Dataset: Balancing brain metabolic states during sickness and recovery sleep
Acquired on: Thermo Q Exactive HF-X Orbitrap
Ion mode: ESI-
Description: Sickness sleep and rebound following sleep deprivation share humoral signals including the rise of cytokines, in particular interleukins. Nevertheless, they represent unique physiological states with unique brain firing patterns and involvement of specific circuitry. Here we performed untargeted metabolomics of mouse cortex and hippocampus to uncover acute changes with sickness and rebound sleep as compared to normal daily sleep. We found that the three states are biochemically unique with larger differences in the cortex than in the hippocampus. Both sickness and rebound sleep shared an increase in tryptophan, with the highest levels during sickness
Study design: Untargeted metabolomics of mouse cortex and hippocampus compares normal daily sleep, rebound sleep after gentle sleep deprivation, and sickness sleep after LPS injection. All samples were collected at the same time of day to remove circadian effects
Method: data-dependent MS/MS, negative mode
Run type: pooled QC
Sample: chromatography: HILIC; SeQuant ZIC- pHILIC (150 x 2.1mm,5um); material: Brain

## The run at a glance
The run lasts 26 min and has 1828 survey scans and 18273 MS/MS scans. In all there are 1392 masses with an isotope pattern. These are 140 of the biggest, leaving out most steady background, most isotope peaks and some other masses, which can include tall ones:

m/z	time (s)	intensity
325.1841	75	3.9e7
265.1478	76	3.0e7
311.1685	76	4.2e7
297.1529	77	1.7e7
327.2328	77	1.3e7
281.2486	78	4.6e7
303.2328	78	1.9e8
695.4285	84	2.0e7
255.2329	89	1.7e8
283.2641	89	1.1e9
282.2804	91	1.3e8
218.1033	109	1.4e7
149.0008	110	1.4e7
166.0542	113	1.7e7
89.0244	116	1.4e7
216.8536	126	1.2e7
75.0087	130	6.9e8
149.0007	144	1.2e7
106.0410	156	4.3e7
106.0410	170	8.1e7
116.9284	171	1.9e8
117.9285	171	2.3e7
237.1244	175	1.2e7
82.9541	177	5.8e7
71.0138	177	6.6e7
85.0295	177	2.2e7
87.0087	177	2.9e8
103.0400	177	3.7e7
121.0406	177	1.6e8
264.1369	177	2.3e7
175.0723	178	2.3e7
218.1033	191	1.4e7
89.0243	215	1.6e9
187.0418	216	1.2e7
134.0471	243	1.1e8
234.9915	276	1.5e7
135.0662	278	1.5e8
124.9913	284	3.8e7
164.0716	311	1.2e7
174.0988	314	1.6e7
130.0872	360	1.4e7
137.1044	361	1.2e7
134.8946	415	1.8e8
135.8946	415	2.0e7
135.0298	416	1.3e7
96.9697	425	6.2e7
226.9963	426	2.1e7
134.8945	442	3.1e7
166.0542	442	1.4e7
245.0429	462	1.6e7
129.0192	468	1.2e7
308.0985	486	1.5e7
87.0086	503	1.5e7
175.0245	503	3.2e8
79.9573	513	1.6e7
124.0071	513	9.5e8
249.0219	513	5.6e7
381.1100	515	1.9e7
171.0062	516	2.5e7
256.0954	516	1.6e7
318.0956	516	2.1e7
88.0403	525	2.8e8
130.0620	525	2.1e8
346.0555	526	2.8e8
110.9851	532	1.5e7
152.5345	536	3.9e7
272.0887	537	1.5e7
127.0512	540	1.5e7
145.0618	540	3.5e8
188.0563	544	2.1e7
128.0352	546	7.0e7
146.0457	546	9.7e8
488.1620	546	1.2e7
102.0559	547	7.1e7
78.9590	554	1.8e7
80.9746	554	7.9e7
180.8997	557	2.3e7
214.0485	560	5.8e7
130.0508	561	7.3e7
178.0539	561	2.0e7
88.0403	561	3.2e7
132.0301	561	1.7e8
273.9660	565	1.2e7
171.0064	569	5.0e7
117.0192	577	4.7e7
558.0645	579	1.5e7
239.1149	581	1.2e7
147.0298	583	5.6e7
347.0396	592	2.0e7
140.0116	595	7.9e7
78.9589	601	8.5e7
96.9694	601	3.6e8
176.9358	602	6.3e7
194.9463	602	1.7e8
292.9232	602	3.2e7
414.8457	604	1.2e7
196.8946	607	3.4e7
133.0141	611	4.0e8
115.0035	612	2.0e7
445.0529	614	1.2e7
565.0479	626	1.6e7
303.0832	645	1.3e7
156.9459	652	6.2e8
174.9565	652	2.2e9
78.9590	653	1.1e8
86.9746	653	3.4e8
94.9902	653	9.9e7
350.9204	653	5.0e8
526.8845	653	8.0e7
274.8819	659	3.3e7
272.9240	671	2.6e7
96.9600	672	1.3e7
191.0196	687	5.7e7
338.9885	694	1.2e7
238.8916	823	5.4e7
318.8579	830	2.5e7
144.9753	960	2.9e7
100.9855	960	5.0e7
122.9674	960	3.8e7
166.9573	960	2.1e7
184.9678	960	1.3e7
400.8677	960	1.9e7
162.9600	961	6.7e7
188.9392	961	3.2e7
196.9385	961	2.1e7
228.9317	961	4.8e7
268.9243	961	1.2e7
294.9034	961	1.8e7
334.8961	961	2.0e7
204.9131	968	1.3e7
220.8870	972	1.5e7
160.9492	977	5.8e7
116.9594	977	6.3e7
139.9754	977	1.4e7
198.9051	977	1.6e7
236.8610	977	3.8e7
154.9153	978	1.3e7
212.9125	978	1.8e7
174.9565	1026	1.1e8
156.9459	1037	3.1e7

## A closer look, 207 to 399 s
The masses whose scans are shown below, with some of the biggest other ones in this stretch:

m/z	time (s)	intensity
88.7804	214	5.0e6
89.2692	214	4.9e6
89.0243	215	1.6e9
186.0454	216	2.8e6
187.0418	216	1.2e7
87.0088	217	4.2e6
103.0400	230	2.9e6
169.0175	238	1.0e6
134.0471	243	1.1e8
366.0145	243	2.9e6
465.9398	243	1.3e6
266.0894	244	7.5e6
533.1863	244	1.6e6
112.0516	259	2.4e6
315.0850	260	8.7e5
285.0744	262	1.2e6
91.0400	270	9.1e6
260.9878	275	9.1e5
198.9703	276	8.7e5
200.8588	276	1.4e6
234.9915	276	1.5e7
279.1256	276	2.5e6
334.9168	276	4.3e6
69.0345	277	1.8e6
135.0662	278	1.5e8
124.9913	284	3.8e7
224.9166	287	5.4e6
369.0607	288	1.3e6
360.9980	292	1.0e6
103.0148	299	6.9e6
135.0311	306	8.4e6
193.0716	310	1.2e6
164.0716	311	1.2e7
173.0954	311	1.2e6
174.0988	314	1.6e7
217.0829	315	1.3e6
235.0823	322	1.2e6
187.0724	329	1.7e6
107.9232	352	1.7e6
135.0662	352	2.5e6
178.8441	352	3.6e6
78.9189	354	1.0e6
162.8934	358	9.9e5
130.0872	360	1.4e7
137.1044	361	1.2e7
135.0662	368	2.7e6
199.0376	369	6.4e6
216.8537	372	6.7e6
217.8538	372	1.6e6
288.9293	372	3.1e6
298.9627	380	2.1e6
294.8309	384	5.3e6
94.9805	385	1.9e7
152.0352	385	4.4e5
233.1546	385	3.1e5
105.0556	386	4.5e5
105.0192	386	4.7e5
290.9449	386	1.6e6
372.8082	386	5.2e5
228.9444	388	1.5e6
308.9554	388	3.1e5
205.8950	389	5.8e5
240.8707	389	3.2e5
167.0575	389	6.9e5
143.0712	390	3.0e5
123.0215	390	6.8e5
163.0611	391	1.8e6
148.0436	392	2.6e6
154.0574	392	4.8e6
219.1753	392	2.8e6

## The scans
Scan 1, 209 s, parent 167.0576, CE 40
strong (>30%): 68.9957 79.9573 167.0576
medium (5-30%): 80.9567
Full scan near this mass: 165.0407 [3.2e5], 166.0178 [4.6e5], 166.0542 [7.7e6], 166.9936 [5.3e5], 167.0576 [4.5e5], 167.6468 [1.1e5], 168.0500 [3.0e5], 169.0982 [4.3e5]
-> Ion formula probably C5H12NO3S-. The selected precursor is its M+1 isotope peak. The spectrum may be mixed.

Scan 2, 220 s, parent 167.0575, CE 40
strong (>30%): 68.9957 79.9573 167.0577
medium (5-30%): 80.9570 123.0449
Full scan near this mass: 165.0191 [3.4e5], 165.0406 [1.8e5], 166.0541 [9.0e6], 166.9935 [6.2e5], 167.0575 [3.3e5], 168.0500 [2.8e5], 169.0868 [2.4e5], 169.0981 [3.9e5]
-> Ion formula probably C5H12NO3S-. The selected precursor is its M+1 isotope peak. The spectrum may be mixed.

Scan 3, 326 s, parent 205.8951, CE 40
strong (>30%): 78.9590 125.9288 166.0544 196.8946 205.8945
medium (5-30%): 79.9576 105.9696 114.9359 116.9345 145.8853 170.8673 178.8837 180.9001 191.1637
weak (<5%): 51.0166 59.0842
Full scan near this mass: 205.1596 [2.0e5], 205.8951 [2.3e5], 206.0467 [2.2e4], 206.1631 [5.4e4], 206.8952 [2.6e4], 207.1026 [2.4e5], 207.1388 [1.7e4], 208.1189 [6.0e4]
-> Likely inorganic or metal-containing ion. Estimated probability 0.80.

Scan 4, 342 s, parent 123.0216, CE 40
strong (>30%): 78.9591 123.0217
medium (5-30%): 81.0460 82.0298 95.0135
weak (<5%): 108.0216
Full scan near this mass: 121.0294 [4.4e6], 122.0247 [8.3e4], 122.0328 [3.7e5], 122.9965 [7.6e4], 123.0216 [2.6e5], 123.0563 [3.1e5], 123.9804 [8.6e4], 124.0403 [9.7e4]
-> Likely formula C3H9O3P ([M-H]-, ion C3H8O3P-). Estimated probability 0.97. Class: Organic phosphonic acids and derivatives.
Peak formulas, by exact mass:
- 78.9591: O3P-
- 123.0217: precursor
Structure candidates for C3H9O3P [M-H]-, most likely first:
- propylphosphonic acid, CCCP(=O)(O)O, p=0.28
- propan-2-ylphosphonic acid, CC(C)P(=O)(O)O, p=0.09
- something else, p=0.63

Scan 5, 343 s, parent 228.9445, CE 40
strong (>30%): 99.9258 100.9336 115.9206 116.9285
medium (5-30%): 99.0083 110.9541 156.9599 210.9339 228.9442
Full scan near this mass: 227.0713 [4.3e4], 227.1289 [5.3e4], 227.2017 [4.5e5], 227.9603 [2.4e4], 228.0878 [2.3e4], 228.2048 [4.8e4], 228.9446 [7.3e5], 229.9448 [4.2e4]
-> Likely inorganic or metal-containing ion. Estimated probability 0.80.

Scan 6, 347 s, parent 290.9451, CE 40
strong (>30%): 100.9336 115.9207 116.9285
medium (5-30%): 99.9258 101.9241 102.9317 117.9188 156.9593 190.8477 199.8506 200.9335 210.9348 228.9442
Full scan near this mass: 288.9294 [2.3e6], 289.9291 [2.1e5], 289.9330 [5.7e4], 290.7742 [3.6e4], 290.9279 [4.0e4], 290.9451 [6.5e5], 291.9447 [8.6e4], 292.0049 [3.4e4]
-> Likely inorganic or metal-containing ion. Estimated probability 0.80.

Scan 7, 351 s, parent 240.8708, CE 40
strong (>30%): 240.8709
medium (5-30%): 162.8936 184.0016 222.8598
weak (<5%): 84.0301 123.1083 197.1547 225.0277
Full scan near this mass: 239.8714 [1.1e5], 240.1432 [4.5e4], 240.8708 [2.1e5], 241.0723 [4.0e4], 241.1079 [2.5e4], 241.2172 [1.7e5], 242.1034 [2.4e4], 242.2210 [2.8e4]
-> Likely inorganic or metal-containing ion. Estimated probability 0.80. The spectrum may be mixed.

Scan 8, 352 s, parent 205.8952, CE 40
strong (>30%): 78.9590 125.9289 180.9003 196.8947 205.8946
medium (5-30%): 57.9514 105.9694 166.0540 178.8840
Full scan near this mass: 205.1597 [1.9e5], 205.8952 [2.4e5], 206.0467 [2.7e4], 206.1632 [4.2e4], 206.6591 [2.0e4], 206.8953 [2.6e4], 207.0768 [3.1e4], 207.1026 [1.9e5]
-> Likely inorganic or metal-containing ion. Estimated probability 0.80.

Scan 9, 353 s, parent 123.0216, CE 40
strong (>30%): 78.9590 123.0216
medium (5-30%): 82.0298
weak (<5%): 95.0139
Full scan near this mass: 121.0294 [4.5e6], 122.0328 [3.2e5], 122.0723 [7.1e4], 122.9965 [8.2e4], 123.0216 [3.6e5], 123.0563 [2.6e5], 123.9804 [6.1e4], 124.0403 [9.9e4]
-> Likely formula C3H9O3P ([M-H]-, ion C3H8O3P-). Estimated probability 0.97. Class: Organic phosphonic acids and derivatives.
Peak formulas, by exact mass:
- 78.9590: O3P-
- 123.0216: precursor
Structure candidates for C3H9O3P [M-H]-, most likely first:
- propylphosphonic acid, CCCP(=O)(O)O, p=0.28
- propan-2-ylphosphonic acid, CC(C)P(=O)(O)O, p=0.09
- something else, p=0.63

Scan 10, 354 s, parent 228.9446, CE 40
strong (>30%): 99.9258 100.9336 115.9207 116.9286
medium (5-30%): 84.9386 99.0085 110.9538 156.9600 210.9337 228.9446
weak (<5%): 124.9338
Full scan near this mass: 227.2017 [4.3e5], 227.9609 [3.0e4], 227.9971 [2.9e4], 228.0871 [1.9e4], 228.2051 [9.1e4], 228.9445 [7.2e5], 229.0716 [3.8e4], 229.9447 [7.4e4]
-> Likely inorganic or metal-containing ion. Estimated probability 0.80.

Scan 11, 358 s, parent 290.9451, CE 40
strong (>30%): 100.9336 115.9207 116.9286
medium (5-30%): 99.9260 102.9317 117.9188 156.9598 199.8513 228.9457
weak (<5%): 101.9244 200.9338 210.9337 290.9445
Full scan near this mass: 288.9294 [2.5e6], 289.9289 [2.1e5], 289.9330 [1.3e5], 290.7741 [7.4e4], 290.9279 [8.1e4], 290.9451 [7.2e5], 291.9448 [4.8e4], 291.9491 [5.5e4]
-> Likely inorganic or metal-containing ion. Estimated probability 0.80.

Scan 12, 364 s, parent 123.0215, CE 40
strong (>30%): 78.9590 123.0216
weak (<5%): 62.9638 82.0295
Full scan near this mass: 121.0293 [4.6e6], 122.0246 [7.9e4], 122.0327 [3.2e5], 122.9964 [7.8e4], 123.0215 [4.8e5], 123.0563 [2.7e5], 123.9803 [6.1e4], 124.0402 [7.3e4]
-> Likely formula C3H9O3P ([M-H]-, ion C3H8O3P-). Estimated probability 0.97. Class: Organic phosphonic acids and derivatives.
Peak formulas, by exact mass:
- 78.9590: O3P-
- 123.0216: precursor
Structure candidates for C3H9O3P [M-H]-, most likely first:
- propylphosphonic acid, CCCP(=O)(O)O, p=0.28
- propan-2-ylphosphonic acid, CC(C)P(=O)(O)O, p=0.09
- something else, p=0.63

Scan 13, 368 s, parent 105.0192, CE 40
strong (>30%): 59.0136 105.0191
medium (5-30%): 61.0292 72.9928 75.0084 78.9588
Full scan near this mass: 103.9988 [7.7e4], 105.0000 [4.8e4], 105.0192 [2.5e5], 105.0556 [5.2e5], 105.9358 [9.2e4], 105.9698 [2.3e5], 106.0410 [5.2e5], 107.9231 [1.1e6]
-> Ion formula C3H5O4-; adduct and structure open. Estimated probability 1.00.
Peak formulas, by exact mass:
- 59.0136: C2H3O2-
- 61.0292: C2H5O2-
- 72.9928: C2HO3-
- 75.0084: C2H3O3-
- 105.0191: precursor

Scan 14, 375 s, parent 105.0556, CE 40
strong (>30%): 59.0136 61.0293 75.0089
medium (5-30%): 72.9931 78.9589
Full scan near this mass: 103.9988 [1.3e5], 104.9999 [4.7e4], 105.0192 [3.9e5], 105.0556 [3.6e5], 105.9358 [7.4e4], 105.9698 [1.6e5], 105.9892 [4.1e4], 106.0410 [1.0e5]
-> Likely formula C4H10O3 ([M-H]-, ion C4H9O3-). Estimated probability 0.98. Class: Organooxygen compounds.
Peak formulas, by exact mass:
- 59.0136: C2H3O2-
- 61.0293: C2H5O2-
- 75.0089: C2H3O3-
Structure candidates for C4H10O3 [M-H]-, most likely first:
- Diethylene glycol, OCCOCCO, p=0.39
- something else, p=0.61

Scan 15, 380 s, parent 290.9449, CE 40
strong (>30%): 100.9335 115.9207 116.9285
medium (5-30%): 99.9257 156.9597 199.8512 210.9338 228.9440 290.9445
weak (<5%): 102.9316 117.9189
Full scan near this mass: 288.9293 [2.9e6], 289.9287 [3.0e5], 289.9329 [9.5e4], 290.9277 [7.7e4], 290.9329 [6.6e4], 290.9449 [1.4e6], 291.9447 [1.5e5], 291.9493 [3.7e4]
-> Likely inorganic or metal-containing ion. Estimated probability 0.80.

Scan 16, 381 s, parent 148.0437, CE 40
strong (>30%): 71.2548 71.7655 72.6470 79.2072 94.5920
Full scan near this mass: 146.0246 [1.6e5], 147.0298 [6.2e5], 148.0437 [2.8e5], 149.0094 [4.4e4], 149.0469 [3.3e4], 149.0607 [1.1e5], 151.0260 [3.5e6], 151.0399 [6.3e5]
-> Ion formula probably C5H10NO2S-. This ion alone may not settle the call. Much of the strong signal is not assigned to this ion.

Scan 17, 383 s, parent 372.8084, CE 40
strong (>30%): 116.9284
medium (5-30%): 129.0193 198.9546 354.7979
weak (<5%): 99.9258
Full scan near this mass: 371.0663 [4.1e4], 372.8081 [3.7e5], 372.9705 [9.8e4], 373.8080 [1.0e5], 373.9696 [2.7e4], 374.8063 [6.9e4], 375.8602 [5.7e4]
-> Likely inorganic or metal-containing ion. Estimated probability 0.80.

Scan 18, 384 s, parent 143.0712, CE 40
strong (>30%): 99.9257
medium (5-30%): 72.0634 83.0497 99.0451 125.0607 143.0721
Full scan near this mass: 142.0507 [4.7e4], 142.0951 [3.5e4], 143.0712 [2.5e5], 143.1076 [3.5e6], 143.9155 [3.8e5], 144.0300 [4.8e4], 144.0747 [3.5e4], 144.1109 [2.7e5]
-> Ion formula C7H11O3-; adduct and structure open. The spectrum may be mixed.

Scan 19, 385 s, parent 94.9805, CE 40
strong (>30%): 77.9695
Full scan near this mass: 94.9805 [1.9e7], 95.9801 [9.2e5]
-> Ion formula probably CH3O3S-. This spectrum alone may not be enough to confirm it. Much of the strong signal is not assigned to this ion.

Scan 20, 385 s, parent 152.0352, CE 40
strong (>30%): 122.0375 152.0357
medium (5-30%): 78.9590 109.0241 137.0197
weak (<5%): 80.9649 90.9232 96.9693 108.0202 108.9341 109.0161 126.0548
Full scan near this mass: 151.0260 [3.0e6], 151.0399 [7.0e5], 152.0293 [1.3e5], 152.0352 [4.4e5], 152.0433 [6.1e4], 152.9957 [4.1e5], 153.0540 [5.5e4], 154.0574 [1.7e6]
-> Likely formula C7H7NO3 ([M-H]-, ion C7H6NO3-).

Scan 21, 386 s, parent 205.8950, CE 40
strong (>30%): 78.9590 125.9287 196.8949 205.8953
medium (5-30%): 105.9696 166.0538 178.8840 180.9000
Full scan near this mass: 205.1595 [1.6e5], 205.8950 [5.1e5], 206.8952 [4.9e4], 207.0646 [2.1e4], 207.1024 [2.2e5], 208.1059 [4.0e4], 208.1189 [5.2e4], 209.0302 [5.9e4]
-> Likely inorganic or metal-containing ion. Estimated probability 0.80.

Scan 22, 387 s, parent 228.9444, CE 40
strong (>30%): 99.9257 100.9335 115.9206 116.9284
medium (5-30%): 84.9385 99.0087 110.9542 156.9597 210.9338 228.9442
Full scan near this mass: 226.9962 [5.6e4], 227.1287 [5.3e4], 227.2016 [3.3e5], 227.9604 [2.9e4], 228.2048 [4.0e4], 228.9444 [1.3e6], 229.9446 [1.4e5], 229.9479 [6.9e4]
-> Likely inorganic or metal-containing ion. Estimated probability 0.80.

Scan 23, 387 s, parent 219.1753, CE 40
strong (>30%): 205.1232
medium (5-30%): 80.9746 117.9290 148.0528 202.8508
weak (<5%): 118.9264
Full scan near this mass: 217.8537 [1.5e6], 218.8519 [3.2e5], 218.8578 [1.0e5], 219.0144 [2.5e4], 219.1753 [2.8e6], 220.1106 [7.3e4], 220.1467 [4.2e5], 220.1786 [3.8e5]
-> Ion formula probably C15H23O-. Much of the strong signal is not assigned to this ion.

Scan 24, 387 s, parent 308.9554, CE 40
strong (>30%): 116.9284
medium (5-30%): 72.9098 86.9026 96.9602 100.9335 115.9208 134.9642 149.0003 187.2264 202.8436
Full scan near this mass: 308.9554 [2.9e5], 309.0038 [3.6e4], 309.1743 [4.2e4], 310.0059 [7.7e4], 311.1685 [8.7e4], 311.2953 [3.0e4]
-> Likely inorganic or metal-containing ion. Estimated probability 0.80.

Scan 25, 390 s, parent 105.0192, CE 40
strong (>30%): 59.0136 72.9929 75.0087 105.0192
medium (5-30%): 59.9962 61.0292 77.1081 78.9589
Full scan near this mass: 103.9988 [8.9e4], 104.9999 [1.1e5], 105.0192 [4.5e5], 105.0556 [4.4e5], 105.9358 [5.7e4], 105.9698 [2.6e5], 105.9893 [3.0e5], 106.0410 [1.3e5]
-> Ion formula C3H5O4-; adduct and structure open. Estimated probability 1.00.
Peak formulas, by exact mass:
- 59.0136: C2H3O2-
- 61.0292: C2H5O2-
- 72.9929: C2HO3-
- 75.0087: C2H3O3-
- 105.0192: precursor

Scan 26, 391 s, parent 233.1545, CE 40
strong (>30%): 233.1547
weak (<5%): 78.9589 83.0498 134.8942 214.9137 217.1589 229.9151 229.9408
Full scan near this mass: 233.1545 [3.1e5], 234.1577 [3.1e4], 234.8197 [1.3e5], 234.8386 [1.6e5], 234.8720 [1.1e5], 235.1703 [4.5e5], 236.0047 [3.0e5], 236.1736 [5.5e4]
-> Ion formula probably C15H21O2-.

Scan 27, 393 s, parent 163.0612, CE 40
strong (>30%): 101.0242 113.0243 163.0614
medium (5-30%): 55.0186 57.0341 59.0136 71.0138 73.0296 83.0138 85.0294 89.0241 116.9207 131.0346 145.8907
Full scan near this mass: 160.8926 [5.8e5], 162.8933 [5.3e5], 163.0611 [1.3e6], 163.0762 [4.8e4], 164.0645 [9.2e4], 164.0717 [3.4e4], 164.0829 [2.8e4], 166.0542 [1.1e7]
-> Ion formula C6H11O5-; adduct and structure open. Estimated probability 1.00. Class: Organooxygen compounds.
Peak formulas, by exact mass:
- 55.0186: C3H3O-
- 57.0341: C3H5O-
- 59.0136: C2H3O2-
- 71.0138: C3H3O2-
- 73.0296: C3H5O2-
- 83.0138: C4H3O2-
- 85.0294: C4H5O2-
- 89.0241: C3H5O3-
- 101.0242: C4H5O3-
- 113.0243: C5H5O3-
- 131.0346: C5H7O4-
- 163.0614: precursor

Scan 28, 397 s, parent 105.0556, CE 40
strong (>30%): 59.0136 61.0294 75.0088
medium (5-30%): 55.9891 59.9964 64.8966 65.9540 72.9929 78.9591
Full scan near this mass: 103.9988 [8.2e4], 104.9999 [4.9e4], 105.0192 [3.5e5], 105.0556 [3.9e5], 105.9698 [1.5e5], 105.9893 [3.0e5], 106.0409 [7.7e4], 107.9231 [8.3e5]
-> [M-H]- of C4H10O3; a weak lead is Diethylene glycol, OCCOCCO or something close to it. Estimated probability 0.51. Class: Organooxygen compounds. The spectrum may be mixed.
Peak formulas, by exact mass:
- 59.0136: C2H3O2-
- 61.0294: C2H5O2-
- 75.0088: C2H3O3-
Structure candidates for C4H10O3 [M-H]-, most likely first:
- Diethylene glycol, OCCOCCO, p=0.48
- something else, p=0.52

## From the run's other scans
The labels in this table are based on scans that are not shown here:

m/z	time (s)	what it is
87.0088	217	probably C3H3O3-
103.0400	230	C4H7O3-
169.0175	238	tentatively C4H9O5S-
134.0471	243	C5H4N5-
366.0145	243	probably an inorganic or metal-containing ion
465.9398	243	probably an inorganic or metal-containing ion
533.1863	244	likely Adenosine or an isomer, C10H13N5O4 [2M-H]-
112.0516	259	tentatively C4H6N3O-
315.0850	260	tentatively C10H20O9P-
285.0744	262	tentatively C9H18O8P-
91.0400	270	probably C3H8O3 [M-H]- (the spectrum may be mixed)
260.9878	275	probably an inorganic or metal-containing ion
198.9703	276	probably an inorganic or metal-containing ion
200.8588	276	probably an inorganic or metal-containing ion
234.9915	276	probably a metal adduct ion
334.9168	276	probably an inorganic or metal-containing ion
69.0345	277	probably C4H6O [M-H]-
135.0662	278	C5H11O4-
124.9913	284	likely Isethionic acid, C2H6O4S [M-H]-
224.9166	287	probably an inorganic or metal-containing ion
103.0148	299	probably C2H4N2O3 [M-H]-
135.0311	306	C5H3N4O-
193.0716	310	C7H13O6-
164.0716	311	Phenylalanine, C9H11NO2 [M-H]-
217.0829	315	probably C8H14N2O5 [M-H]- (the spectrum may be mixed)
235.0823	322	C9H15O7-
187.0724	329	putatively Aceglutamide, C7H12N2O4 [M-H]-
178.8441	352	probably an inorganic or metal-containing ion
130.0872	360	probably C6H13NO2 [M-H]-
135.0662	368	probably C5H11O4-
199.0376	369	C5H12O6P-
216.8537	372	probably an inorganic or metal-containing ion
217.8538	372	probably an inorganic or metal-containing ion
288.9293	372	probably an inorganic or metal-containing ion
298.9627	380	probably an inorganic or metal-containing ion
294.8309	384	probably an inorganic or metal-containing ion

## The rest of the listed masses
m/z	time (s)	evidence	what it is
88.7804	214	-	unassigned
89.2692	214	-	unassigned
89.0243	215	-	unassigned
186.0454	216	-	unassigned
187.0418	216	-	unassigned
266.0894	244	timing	probably [M-H]- of the molecule that gives 533.1863 (likely Adenosine or an isomer)
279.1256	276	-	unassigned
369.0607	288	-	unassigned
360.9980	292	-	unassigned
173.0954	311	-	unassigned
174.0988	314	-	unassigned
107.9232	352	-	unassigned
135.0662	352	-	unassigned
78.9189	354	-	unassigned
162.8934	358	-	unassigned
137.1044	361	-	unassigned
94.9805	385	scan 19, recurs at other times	tentatively CH3O3S- (the spectrum may be mixed) (perhaps background, or a peak's tail)
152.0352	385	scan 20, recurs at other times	probably C7H7NO3 [M-H]- (perhaps background, or a peak's tail)
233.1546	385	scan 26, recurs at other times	tentatively C15H21O2- (perhaps background, or a peak's tail)
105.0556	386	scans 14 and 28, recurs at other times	tentatively Diethylene glycol or an isomer, C4H10O3 [M-H]- (the spectrum may be mixed), usually a lab contaminant (perhaps background, or a peak's tail)
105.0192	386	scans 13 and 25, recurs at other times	C3H5O4- (perhaps background, or a peak's tail)
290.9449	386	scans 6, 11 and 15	probably an inorganic or metal-containing ion
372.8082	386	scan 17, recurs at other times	probably an inorganic or metal-containing ion (perhaps background, or a peak's tail)
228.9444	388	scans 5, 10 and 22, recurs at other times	probably an inorganic or metal-containing ion (perhaps background, or a peak's tail)
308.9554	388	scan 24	probably an inorganic or metal-containing ion
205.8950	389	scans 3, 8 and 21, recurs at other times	probably an inorganic or metal-containing ion (perhaps background, or a peak's tail)
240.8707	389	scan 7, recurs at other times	probably an inorganic or metal-containing ion (perhaps background, or a peak's tail)
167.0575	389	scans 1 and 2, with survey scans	probably an isotope peak of 166.0542
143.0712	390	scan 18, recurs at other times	probably C7H11O3- (the spectrum may be mixed) (perhaps background, or a peak's tail)
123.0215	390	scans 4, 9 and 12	probably C3H9O3P [M-H]-
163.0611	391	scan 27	C6H11O5-
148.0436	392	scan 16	tentatively C5H10NO2S- (the spectrum may be mixed)
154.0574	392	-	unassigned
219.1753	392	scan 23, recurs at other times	tentatively C15H23O- (the spectrum may be mixed) (perhaps background, or a peak's tail)

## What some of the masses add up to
- At 244 s, 2 masses probably come from one molecule, likely Adenosine or an isomer (C10H13N5O4): 533.1863 [2M-H]- and 266.0894 [M-H]-.